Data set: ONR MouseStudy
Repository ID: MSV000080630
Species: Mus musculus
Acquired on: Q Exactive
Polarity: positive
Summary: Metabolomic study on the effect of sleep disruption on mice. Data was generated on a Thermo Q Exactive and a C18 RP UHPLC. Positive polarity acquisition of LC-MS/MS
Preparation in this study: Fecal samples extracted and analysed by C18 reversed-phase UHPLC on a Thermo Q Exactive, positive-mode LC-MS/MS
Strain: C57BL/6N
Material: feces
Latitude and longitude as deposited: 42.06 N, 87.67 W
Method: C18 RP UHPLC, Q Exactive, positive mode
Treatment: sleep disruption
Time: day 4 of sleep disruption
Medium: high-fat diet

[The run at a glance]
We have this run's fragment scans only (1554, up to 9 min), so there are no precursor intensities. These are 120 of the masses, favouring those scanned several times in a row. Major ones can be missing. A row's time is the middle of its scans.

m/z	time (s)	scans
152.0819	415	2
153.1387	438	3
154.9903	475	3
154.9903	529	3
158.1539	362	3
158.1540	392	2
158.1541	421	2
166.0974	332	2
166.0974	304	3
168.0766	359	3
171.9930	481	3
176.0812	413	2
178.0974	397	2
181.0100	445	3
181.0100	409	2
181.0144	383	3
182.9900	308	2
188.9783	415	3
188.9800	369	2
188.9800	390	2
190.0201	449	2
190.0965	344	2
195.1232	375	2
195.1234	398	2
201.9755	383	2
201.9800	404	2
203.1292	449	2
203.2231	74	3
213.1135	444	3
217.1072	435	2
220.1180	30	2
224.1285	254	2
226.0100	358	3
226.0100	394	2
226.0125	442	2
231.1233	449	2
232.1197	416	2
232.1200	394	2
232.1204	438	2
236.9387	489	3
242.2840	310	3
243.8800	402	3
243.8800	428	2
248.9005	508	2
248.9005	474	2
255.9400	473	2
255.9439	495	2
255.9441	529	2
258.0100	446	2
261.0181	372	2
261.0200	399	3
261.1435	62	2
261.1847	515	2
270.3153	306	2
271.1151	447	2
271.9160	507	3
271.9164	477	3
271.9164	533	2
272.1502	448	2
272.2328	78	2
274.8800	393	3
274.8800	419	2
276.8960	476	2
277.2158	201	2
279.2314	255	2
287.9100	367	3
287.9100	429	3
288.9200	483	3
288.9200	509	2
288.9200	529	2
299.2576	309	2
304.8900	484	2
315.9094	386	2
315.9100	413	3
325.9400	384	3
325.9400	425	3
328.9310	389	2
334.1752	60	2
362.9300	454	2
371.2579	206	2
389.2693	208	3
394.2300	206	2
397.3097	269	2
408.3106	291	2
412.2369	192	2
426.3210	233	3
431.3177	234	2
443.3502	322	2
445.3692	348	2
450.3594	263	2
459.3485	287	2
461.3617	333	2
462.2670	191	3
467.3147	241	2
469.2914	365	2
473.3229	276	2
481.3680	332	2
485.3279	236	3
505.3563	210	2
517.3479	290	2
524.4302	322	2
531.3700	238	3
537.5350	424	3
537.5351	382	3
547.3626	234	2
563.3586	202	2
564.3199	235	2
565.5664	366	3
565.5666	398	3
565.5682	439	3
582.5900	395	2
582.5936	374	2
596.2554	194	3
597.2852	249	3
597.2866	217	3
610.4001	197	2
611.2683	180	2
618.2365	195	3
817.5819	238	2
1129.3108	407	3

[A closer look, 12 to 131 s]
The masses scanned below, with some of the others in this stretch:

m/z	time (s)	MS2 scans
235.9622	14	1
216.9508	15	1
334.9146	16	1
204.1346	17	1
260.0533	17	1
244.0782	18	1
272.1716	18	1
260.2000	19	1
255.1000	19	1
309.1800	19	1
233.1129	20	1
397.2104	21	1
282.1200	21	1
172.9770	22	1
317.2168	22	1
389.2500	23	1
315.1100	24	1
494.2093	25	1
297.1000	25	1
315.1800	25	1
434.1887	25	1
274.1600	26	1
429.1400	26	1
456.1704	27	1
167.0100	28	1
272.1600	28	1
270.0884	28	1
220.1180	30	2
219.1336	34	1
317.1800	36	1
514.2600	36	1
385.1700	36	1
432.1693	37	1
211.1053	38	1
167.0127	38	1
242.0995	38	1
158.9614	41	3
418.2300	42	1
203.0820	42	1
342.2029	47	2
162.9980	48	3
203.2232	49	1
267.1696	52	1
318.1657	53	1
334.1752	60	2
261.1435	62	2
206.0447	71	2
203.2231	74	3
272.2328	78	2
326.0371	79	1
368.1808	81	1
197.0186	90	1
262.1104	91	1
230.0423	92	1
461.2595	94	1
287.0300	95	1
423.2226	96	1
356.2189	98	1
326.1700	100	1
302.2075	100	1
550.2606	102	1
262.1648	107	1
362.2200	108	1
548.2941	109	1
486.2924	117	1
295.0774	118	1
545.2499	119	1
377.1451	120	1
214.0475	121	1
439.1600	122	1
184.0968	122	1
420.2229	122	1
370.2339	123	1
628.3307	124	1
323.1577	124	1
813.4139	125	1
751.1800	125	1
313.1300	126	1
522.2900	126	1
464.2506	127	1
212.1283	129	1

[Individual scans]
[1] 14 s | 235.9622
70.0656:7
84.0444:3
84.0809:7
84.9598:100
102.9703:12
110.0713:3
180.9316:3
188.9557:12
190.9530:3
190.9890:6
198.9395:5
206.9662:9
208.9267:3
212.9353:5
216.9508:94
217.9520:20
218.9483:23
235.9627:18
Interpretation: Likely inorganic or metal-containing ion.

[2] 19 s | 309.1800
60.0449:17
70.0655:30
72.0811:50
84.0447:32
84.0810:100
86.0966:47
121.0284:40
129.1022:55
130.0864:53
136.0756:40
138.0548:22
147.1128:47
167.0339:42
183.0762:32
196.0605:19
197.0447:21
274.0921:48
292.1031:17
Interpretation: Best ion formula, uncertain: C16H25N2O4+. This spectrum alone may not be enough to confirm it.
Peaks:
- 60.0449: C2H6NO+
- 70.0655: C4H8N+
- 72.0811: C4H10N+
- 84.0447: C4H6NO+
- 84.0810: C5H10N+
- 86.0966: C5H12N+
- 121.0284: C7H5O2+
- 129.1022: C6H13N2O+
- 130.0864: C6H12NO2+
- 136.0756: C8H10NO+
- 138.0548: C7H8NO2+
- 147.1128: C6H15N2O2+
- 167.0339: C8H7O4+
- 183.0762: C8H11N2O3+
- 196.0605: C9H10NO4+

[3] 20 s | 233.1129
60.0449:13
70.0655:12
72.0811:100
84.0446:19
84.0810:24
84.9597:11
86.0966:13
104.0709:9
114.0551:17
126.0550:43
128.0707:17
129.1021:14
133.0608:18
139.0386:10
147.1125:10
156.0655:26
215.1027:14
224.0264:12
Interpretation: C9H17N2O5+; most likely C9H16N2O5 as [M+H]+. No structure assigned.
Peaks:
- 60.0449: C2H6NO+
- 70.0655: C4H8N+
- 72.0811: C4H10N+
- 84.0446: C4H6NO+
- 84.0810: C5H10N+
- 86.0966: C5H12N+
- 104.0709: C4H10NO2+
- 114.0551: C5H8NO2+
- 126.0550: C6H8NO2+
- 128.0707: C6H10NO2+
- 129.1021: C6H13N2O+
- 133.0608: C4H9N2O3+
- 139.0386: C7H7O3+
- 147.1125: C6H15N2O2+
- 156.0655: C7H10NO3+
- 215.1027: C9H15N2O4+

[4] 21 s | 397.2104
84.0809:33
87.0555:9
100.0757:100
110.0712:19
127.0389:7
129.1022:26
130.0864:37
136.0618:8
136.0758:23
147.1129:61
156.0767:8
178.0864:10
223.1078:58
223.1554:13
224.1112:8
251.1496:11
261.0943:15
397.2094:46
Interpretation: Low-mass fragments fit 87.0555 C3H7N2O+, 84.0809 C5H10N+. Often a marker: 84.0809 (lysine or pipecolate immonium); isomers are possible.

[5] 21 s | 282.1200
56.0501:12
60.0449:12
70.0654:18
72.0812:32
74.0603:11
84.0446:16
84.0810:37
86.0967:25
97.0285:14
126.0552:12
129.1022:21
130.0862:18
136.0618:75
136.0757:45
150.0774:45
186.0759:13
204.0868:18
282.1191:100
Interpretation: Best ion formula, uncertain: C11H16N5O4+. This scan alone may not settle the call.
Peaks:
- 56.0501: C3H6N+
- 60.0449: C2H6NO+
- 70.0654: C4H8N+
- 72.0812: C4H10N+
- 74.0603: C3H8NO+
- 84.0446: C4H6NO+
- 84.0810: C5H10N+
- 86.0967: C5H12N+
- 97.0285: C5H5O2+
- 126.0552: C6H8NO2+
- 129.1022: C6H13N2O+
- 130.0862: C6H12NO2+
- 136.0618: C5H6N5+
- 136.0757: C8H10NO+
- 150.0774: C6H8N5+
- 186.0759: C8H12NO4+
- 204.0868: C9H10N5O+
- 282.1191: C11H16N5O4+ (precursor)

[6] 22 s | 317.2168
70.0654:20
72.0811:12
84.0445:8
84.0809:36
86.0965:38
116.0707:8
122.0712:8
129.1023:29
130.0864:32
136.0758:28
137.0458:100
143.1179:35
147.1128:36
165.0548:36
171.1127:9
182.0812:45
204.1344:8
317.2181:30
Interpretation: C14H29N4O4+; most likely C14H28N4O4 as [M+H]+. No structure assigned. Class: Polypeptides.
Peaks:
- 70.0654: C4H8N+
- 72.0811: C4H10N+
- 84.0445: C4H6NO+
- 84.0809: C5H10N+
- 86.0965: C5H12N+
- 116.0707: C5H10NO2+
- 122.0712: C6H8N3+
- 129.1023: C6H13N2O+
- 130.0864: C6H12NO2+
- 136.0758: C8H10NO+
- 137.0458: C5H5N4O+
- 143.1179: C7H15N2O+
- 147.1128: C6H15N2O2+
- 165.0548: C9H9O3+
- 171.1127: C8H15N2O2+
- 204.1344: C8H18N3O3+
- 317.2181: C14H29N4O4+ (precursor)
Structure candidates for C14H28N4O4 [M+H]+, most likely first:
- glycylisoleucyllysine, CCC(C)C(NC(=O)CN)C(=O)NC(CCCCN)C(=O)O, p=0.06
- leucylglycyllysine, CC(C)CC(N)C(=O)NCC(=O)NC(CCCCN)C(=O)O, p=0.03
- isoleucylglycyllysine, CCC(C)C(N)C(=O)NCC(=O)NC(CCCCN)C(=O)O, p=0.03
- not listed, p=0.88

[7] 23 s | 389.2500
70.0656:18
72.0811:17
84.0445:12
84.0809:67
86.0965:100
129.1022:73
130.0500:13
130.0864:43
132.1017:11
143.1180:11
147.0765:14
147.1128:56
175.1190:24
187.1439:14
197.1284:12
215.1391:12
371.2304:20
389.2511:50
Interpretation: Tentative formulas, best first: C16H33N6O5+, score 0.09. Low-mass fragments fit 147.1128 C6H15N2O2+, 130.0500 C5H8NO3+, 86.0965 C5H12N+, 84.0809 C5H10N+, 84.0445 C4H6NO+, 72.0811 C4H10N+, 70.0656 C4H8N+. Often a marker: 86.0965 (leucine or isoleucine immonium), 84.0809 (lysine or pipecolate immonium), 70.0656 (proline immonium); isomers are possible.

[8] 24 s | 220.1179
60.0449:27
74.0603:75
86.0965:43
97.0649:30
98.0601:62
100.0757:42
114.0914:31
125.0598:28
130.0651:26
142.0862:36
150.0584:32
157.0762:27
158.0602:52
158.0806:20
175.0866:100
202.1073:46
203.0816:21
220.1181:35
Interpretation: C9H18NO5+; most likely C9H17NO5 as [M+H]+. No structure assigned.
Peaks:
- 60.0449: C2H6NO+
- 74.0603: C3H8NO+
- 86.0965: C5H12N+
- 97.0649: C6H9O+
- 98.0601: C5H8NO+
- 100.0757: C5H10NO+
- 114.0914: C6H12NO+
- 125.0598: C7H9O2+
- 130.0651: C9H8N+
- 142.0862: C7H12NO2+
- 158.0806: C7H12NO3+
- 202.1073: C9H16NO4+
- 220.1181: C9H18NO5+ (precursor)

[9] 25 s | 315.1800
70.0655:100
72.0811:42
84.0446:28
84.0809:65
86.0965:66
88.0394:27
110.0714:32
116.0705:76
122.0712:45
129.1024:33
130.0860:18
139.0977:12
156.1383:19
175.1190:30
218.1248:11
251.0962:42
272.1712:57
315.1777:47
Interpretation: Best ion formula, uncertain: C12H23N6O4+.
Peaks:
- 70.0655: C4H8N+
- 72.0811: C4H10N+
- 84.0446: C4H6NO+
- 84.0809: C5H10N+
- 86.0965: C5H12N+
- 88.0394: C3H6NO2+
- 110.0714: C5H8N3+
- 116.0705: C5H10NO2+
- 122.0712: C6H8N3+
- 129.1024: C6H13N2O+
- 130.0860: C6H12NO2+
- 139.0977: C6H11N4+
- 156.1383: C9H18NO+
- 175.1190: C6H15N4O2+
- 218.1248: C7H16N5O3+
- 272.1712: C11H22N5O3+
- 315.1777: C12H23N6O4+ (precursor)

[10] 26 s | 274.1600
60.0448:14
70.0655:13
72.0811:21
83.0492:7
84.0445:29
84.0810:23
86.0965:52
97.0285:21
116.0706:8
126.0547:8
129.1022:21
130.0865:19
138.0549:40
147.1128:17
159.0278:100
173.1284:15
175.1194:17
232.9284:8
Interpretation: Low-mass fragments fit 116.0706 C5H10NO2+, 86.0965 C5H12N+, 84.0810 C5H10N+, 84.0445 C4H6NO+, 72.0811 C4H10N+, 70.0655 C4H8N+, 60.0448 C2H6NO+. Often a marker: 86.0965 (leucine or isoleucine immonium), 84.0810 (lysine or pipecolate immonium), 84.0445 (glutamate or glutamine fragment); isomers are possible.

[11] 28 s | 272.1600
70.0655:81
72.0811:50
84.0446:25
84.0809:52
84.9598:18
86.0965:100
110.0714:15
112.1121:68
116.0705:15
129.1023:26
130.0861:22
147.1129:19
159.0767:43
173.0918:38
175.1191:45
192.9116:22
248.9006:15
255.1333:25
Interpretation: C12H22N3O4+; most likely C12H21N3O4 as [M+H]+. No structure assigned.
Peaks:
- 70.0655: C4H8N+
- 72.0811: C4H10N+
- 84.0446: C4H6NO+
- 84.0809: C5H10N+
- 86.0965: C5H12N+
- 110.0714: C5H8N3+
- 112.1121: C7H14N+
- 116.0705: C5H10NO2+
- 129.1023: C6H13N2O+
- 130.0861: C6H12NO2+
- 147.1129: C6H15N2O2+
- 159.0767: C6H11N2O3+
- 173.0918: C7H13N2O3+
- 255.1333: C12H19N2O4+
Structure candidates for C12H21N3O4 [M+H]+, most likely first:
- Vazabitide A, CC(C)C(N)C(=O)NC(C(=O)O)C1CC(O)C2CN21, p=0.07
- CC=C(NC(=O)CNC(=O)C(N)C(C)CC)C(=O)O (in silico), p=0.03
- not listed, p=0.90

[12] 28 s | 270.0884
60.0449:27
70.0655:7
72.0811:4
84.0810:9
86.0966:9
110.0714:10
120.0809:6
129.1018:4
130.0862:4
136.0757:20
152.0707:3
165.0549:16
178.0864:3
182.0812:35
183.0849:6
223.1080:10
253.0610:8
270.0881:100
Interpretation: Tentative formulas, best first: C14H12N3O3+, score 0.65. If right, neutral C14H11N3O3, [M+H]+. Under C14H12N3O3+: fragments: 253.0610 C14H9N2O3+, 165.0549 C9H9O3+, 60.0449 C2H6NO+. Mass differences fit NH3 to 253.0610.

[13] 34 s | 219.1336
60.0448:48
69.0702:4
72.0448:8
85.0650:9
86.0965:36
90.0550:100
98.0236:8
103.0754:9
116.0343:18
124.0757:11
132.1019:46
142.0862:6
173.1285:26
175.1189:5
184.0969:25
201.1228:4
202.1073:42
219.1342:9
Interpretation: C9H19N2O4+; most likely C9H18N2O4 as [M+H]+. No structure assigned. Class: Carboxylic acids and derivatives.
Peaks:
- 60.0448: C2H6NO+
- 69.0702: C5H9+
- 72.0448: C3H6NO+
- 85.0650: C5H9O+
- 86.0965: C5H12N+
- 90.0550: C3H8NO2+
- 98.0236: C4H4NO2+
- 103.0754: C5H11O2+
- 116.0343: C4H6NO3+
- 124.0757: C7H10NO+
- 132.1019: C6H14NO2+
- 142.0862: C7H12NO2+
- 173.1285: C8H17N2O2+
- 184.0969: C9H14NO3+
- 201.1228: C9H17N2O3+
- 202.1073: C9H16NO4+
- 219.1342: C9H19N2O4+ (precursor)
Structure candidates for C9H18N2O4 [M+H]+, most likely first:
- Pantothenamide, CC(C)(CO)C(O)C(=O)NCCC(N)=O, p=0.47
- CC(C)(CN)C(O)C(=O)NCCC(=O)O, p=0.04
- not listed, p=0.49

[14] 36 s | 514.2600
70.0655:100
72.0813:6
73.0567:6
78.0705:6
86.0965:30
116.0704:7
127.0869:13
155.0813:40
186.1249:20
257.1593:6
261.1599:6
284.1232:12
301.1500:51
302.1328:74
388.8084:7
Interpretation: Low-mass fragments fit 116.0704 C5H10NO2+, 86.0965 C5H12N+, 72.0813 C4H10N+, 70.0655 C4H8N+. Often a marker: 86.0965 (leucine or isoleucine immonium), 70.0655 (proline immonium); isomers are possible.

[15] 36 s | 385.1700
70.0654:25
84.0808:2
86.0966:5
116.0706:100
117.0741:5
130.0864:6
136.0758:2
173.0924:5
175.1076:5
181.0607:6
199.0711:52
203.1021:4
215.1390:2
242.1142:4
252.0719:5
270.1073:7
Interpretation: C16H25N4O7+; most likely C16H24N4O7 as [M+H]+. No structure assigned.
Peaks:
- 70.0654: C4H8N+
- 86.0966: C5H12N+
- 116.0706: C5H10NO2+
- 130.0864: C6H12NO2+
- 173.0924: C7H13N2O3+
- 175.1076: C7H15N2O3+
- 181.0607: C8H9N2O3+
- 199.0711: C8H11N2O4+
- 203.1021: C8H15N2O4+
- 270.1073: C11H16N3O5+

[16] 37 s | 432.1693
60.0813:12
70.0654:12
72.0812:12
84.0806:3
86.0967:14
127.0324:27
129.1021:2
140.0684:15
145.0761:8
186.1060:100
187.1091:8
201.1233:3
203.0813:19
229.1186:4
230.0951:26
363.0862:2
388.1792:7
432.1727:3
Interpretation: Tentative formulas, best first: C20H26N5O4S+, score 0.24. Low-mass fragments fit 145.0761 C9H9N2+, 86.0967 C5H12N+, 72.0812 C4H10N+, 70.0654 C4H8N+, 60.0813 C3H10N+.

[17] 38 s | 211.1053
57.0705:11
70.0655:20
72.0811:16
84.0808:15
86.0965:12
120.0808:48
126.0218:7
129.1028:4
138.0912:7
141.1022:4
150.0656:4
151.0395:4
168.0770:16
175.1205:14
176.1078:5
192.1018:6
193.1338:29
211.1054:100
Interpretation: Best ion formula, uncertain: C8H16N2NaO3+.
Peaks:
- 57.0705: C4H9+
- 70.0655: C4H8N+
- 72.0811: C4H10N+
- 84.0808: C5H10N+
- 86.0965: C5H12N+
- 120.0808: C8H10N+
- 129.1028: C6H13N2O+
- 138.0912: C8H12NO+
- 141.1022: C7H13N2O+
- 211.1054: C8H16N2NaO3+ (precursor)
Structure candidates for C8H16N2O3 [M+Na]+, most likely first:
- N-alpha-acetyllysine, CC(=O)NC(CCCCN)C(=O)O, p=0.21
- not listed, p=0.79

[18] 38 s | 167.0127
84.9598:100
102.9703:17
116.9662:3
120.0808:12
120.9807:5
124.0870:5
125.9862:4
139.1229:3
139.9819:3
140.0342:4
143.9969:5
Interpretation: Reads as calcium adduct ion (CaC5H7N2O2+).

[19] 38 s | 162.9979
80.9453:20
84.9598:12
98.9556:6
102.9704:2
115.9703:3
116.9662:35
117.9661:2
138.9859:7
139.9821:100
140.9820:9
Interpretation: Likely inorganic or metal-containing ion.

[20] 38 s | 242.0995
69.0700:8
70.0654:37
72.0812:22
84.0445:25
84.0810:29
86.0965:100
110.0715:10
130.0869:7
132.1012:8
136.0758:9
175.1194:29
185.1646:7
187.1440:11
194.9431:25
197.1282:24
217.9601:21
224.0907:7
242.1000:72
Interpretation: Tentatively pantothenic acid, CC(C)(CO)C(O)C(=O)NCCC(=O)O (C9H17NO5, [M+Na]+).
Peaks:
- 69.0700: C5H9+
- 70.0654: C4H8N+
- 72.0812: C4H10N+
- 84.0445: C4H6NO+
- 84.0810: C5H10N+
- 86.0965: C5H12N+
- 130.0869: C6H12NO2+
- 132.1012: C6H14NO2+
- 136.0758: C8H10NO+
- 224.0907: C9H15NNaO4+
- 242.1000: C9H17NNaO5+ (precursor)
Structure candidates for C9H17NO5 [M+Na]+, most likely first:
- pantothenic acid, CC(C)(CO)C(O)C(=O)NCCC(=O)O, p=0.62
- CC(C)(CO)C(O)C(=O)OCCC(N)=O, p=0.04
- 3-[(2,4-dihydroxy-4-methylpentanoyl)amino]propanoic acid, CC(C)(O)CC(O)C(=O)NCCC(=O)O, p=0.03
- not listed, p=0.31

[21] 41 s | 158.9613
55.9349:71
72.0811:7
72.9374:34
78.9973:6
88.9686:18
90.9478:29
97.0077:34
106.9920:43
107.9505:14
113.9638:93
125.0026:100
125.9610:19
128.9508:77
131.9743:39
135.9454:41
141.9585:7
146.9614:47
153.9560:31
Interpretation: Likely salt cluster ion.

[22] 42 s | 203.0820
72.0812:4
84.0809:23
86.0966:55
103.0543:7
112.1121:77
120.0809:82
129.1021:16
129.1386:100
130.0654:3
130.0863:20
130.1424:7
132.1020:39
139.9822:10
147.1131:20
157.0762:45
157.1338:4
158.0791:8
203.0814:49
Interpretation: Best ion formula, uncertain: C11H11N2O2+. This scan alone may not settle the call. Much of the strong signal is not assigned to this ion.

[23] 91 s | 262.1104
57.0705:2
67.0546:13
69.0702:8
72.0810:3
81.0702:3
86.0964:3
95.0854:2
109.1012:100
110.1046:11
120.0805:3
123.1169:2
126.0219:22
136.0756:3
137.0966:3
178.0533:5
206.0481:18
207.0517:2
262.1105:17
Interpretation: C11H20NO4S+; most likely C11H19NO4S as [M+H]+. No structure assigned.
Peaks:
- 67.0546: C5H7+
- 69.0702: C5H9+
- 109.1012: C8H13+
- 126.0219: C2H8NO3S+
- 178.0533: C6H12NO3S+
- 206.0481: C7H12NO4S+
- 262.1105: C11H20NO4S+ (precursor)

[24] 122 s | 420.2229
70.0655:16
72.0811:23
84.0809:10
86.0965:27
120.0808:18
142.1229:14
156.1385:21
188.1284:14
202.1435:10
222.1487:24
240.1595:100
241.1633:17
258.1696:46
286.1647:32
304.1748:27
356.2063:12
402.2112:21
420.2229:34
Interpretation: Ion C19H34NO9+; neutral C19H33NO9, RDBE 4; structure open.
Peaks:
- 70.0655: C4H8N+
- 72.0811: C4H10N+
- 84.0809: C5H10N+
- 86.0965: C5H12N+
- 120.0808: C8H10N+
- 142.1229: C8H16NO+
- 156.1385: C9H18NO+
- 188.1284: C9H18NO3+
- 202.1435: C10H20NO3+
- 222.1487: C13H20NO2+
- 240.1595: C13H22NO3+
- 258.1696: C13H24NO4+
- 286.1647: C14H24NO5+
- 304.1748: C14H26NO6+
- 356.2063: C18H30NO6+
- 402.2112: C19H32NO8+
- 420.2229: C19H34NO9+ (precursor)

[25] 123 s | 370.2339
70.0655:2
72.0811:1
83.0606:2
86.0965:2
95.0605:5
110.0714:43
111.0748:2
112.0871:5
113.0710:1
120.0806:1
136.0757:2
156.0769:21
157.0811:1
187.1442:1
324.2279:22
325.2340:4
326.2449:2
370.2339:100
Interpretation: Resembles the [M+H]+ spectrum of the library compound (CCCCCCCCCCCC(=O)NC(Cc1c[nH]cn1)C(=O)O, m/z 338.2438); the precursor differs by +O2. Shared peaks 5, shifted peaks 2. Ion C18H32N3O5+, neutral C18H31N3O5. Suggests two more oxygens. The scaffold is a hypothesis.
Peaks:
- 83.0606: C4H7N2+
- 95.0605: C5H7N2+
- 110.0714: C5H8N3+
- 112.0871: C5H10N3+
- 156.0769: C6H10N3O2+
- 324.2279: C17H30N3O3+
- 370.2339: C18H32N3O5+ (precursor)

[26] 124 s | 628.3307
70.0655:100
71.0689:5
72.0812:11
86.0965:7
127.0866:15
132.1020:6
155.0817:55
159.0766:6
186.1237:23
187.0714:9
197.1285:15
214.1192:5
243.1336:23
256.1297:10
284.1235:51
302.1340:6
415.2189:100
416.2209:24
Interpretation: C27H46N7O10+; most likely C27H45N7O10 as [M+H]+. No structure assigned.
Peaks:
- 70.0655: C4H8N+
- 72.0812: C4H10N+
- 86.0965: C5H12N+
- 127.0866: C6H11N2O+
- 132.1020: C6H14NO2+
- 155.0817: C7H11N2O2+
- 159.0766: C6H11N2O3+
- 186.1237: C8H16N3O2+
- 187.0714: C7H11N2O4+
- 197.1285: C10H17N2O2+
- 214.1192: C9H16N3O3+
- 243.1336: C11H19N2O4+
- 284.1235: C12H18N3O5+
- 302.1340: C12H20N3O6+
- 415.2189: C18H31N4O7+

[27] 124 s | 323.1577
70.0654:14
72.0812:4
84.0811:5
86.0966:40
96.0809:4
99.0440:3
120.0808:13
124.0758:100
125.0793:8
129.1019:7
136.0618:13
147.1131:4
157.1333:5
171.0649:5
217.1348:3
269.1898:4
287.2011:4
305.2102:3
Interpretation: Best ion formula, uncertain: C16H23N2O5+.
Peaks:
- 70.0654: C4H8N+
- 72.0812: C4H10N+
- 84.0811: C5H10N+
- 86.0966: C5H12N+
- 96.0809: C6H10N+
- 120.0808: C8H10N+
- 124.0758: C7H10NO+
- 129.1019: C6H13N2O+
- 157.1333: C8H17N2O+
- 171.0649: C8H11O4+

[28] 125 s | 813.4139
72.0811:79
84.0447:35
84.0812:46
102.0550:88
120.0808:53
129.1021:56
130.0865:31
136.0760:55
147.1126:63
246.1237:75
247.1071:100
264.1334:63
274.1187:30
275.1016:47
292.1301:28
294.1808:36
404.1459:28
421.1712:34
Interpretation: Low-mass fragments fit 147.1126 C6H15N2O2+, 120.0808 C8H10N+, 102.0550 C4H8NO2+, 84.0812 C5H10N+, 84.0447 C4H6NO+, 72.0811 C4H10N+. Often a marker: 120.0808 (phenylalanine immonium), 84.0812 (lysine or pipecolate immonium), 84.0447 (glutamate or glutamine fragment); isomers are possible.

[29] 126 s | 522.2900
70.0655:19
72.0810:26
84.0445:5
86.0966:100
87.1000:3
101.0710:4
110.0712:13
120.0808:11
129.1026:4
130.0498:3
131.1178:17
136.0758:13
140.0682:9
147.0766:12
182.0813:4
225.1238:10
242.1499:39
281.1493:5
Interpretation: Best ion formula, uncertain: C25H40N5O7+. This scan alone may not settle the call.
Peaks:
- 70.0655: C4H8N+
- 72.0810: C4H10N+
- 84.0445: C4H6NO+
- 86.0966: C5H12N+
- 110.0712: C5H8N3+
- 120.0808: C8H10N+
- 129.1026: C6H13N2O+
- 131.1178: C6H15N2O+
- 136.0758: C8H10NO+
- 147.0766: C5H11N2O3+
- 225.1238: C11H17N2O3+
- 242.1499: C11H20N3O3+
- 281.1493: C14H21N2O4+

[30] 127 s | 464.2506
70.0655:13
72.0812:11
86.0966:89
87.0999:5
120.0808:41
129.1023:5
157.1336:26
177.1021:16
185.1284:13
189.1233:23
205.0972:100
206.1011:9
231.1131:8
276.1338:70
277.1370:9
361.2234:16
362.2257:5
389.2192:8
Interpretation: C22H34N5O6+; most likely C22H33N5O6 as [M+H]+. No structure assigned. Class: Polypeptides.
Peaks:
- 70.0655: C4H8N+
- 72.0812: C4H10N+
- 86.0966: C5H12N+
- 120.0808: C8H10N+
- 129.1023: C6H13N2O+
- 157.1336: C8H17N2O+
- 177.1021: C10H13N2O+
- 185.1284: C9H17N2O2+
- 189.1233: C8H17N2O3+
- 205.0972: C11H13N2O2+
- 231.1131: C13H15N2O2+
- 276.1338: C14H18N3O3+
- 361.2234: C19H29N4O3+
- 389.2192: C20H29N4O4+
Structure candidates for C22H33N5O6 [M+H]+, most likely first:
- CCC(C)C(NC(=O)C(C)NC(=O)CNC(=O)C(N)Cc1ccccc1)C(=O)NCC(=O)O (in silico), p=0.16
- not listed, p=0.84

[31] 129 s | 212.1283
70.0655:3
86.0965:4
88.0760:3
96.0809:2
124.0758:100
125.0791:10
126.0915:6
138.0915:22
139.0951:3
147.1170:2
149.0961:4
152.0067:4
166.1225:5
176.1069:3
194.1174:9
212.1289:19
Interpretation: Composition C11H18NO3+; not identified further.
Peaks:
- 124.0758: C7H10NO+
- 126.0915: C7H12NO+
- 138.0915: C8H12NO+
- 166.1225: C10H16NO+
- 194.1174: C11H16NO2+
- 212.1289: C11H18NO3+ (precursor)

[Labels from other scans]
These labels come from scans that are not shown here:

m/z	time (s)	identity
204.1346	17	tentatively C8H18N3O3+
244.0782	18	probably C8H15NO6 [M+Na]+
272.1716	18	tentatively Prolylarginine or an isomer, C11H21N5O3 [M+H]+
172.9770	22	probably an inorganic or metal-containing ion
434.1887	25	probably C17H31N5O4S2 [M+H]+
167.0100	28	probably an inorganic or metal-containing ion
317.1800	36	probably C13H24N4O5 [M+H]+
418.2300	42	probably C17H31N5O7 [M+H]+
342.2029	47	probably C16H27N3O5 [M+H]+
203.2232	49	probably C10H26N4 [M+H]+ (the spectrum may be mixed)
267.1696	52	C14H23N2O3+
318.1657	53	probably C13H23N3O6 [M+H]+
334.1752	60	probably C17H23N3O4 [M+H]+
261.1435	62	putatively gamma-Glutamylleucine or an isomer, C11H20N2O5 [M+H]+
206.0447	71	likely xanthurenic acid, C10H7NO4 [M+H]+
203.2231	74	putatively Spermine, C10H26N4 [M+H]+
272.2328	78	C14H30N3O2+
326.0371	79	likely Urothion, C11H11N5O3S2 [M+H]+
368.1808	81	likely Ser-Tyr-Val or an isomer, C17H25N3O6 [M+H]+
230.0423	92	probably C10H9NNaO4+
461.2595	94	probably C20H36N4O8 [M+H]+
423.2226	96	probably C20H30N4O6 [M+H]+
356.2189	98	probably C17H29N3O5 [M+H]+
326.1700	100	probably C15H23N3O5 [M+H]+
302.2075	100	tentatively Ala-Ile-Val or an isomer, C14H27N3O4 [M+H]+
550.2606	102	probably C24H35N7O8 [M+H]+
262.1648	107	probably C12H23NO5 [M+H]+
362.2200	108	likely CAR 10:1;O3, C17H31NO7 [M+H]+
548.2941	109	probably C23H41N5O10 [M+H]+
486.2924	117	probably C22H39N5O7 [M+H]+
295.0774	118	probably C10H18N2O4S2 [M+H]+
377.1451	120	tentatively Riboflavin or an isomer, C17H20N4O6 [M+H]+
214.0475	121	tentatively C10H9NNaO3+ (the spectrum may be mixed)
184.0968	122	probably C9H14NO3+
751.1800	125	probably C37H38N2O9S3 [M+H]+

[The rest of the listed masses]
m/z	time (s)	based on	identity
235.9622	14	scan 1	probably an inorganic or metal-containing ion
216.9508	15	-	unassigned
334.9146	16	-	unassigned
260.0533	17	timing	probably [M+K]+ of the molecule that gives 244.0782 (C8H15NO6)
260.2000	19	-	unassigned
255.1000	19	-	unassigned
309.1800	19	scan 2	tentatively C16H25N2O4+
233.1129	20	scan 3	probably C9H16N2O5 [M+H]+
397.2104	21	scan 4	unassigned
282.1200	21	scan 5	tentatively C11H16N5O4+
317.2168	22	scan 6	probably C14H28N4O4 [M+H]+
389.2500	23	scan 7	unassigned
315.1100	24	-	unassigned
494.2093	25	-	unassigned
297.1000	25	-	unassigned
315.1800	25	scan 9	tentatively C12H23N6O4+
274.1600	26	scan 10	unassigned
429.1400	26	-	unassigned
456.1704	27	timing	probably [M+Na]+ of the molecule that gives 434.1887 (C17H31N5O4S2)
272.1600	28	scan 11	probably C12H21N3O4 [M+H]+
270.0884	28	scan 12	unassigned
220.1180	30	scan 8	probably C9H17NO5 [M+H]+
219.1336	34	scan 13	probably C9H18N2O4 [M+H]+
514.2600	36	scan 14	unassigned
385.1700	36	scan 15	probably C16H24N4O7 [M+H]+
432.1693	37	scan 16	unassigned
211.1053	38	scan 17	tentatively C8H16N2NaO3+
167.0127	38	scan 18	probably a calcium adduct ion
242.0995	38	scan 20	tentatively pantothenic acid, C9H17NO5 [M+Na]+
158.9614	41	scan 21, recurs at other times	probably a salt cluster ion (perhaps background, or a peak's tail)
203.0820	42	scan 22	tentatively C11H11N2O2+ (the spectrum may be mixed)
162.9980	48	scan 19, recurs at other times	probably an inorganic or metal-containing ion (perhaps background, or a peak's tail)
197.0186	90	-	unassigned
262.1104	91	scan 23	probably C11H19NO4S [M+H]+
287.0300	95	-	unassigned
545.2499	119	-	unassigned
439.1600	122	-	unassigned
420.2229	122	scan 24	C19H34NO9+
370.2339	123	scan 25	probably C18H31N3O5 [M+H]+
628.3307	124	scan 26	probably C27H45N7O10 [M+H]+
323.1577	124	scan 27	tentatively C16H23N2O5+
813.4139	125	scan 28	unassigned
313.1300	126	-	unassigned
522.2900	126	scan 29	tentatively C25H40N5O7+
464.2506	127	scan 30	probably C22H33N5O6 [M+H]+
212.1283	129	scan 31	C11H18NO3+

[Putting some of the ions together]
- At 18 s, 2 masses probably come from one molecule, C8H15NO6: 244.0782 [M+Na]+ and 260.0533 [M+K]+.
- At 25 s, 2 masses probably come from one molecule, C17H31N5O4S2: 434.1887 [M+H]+ and 456.1704 [M+Na]+.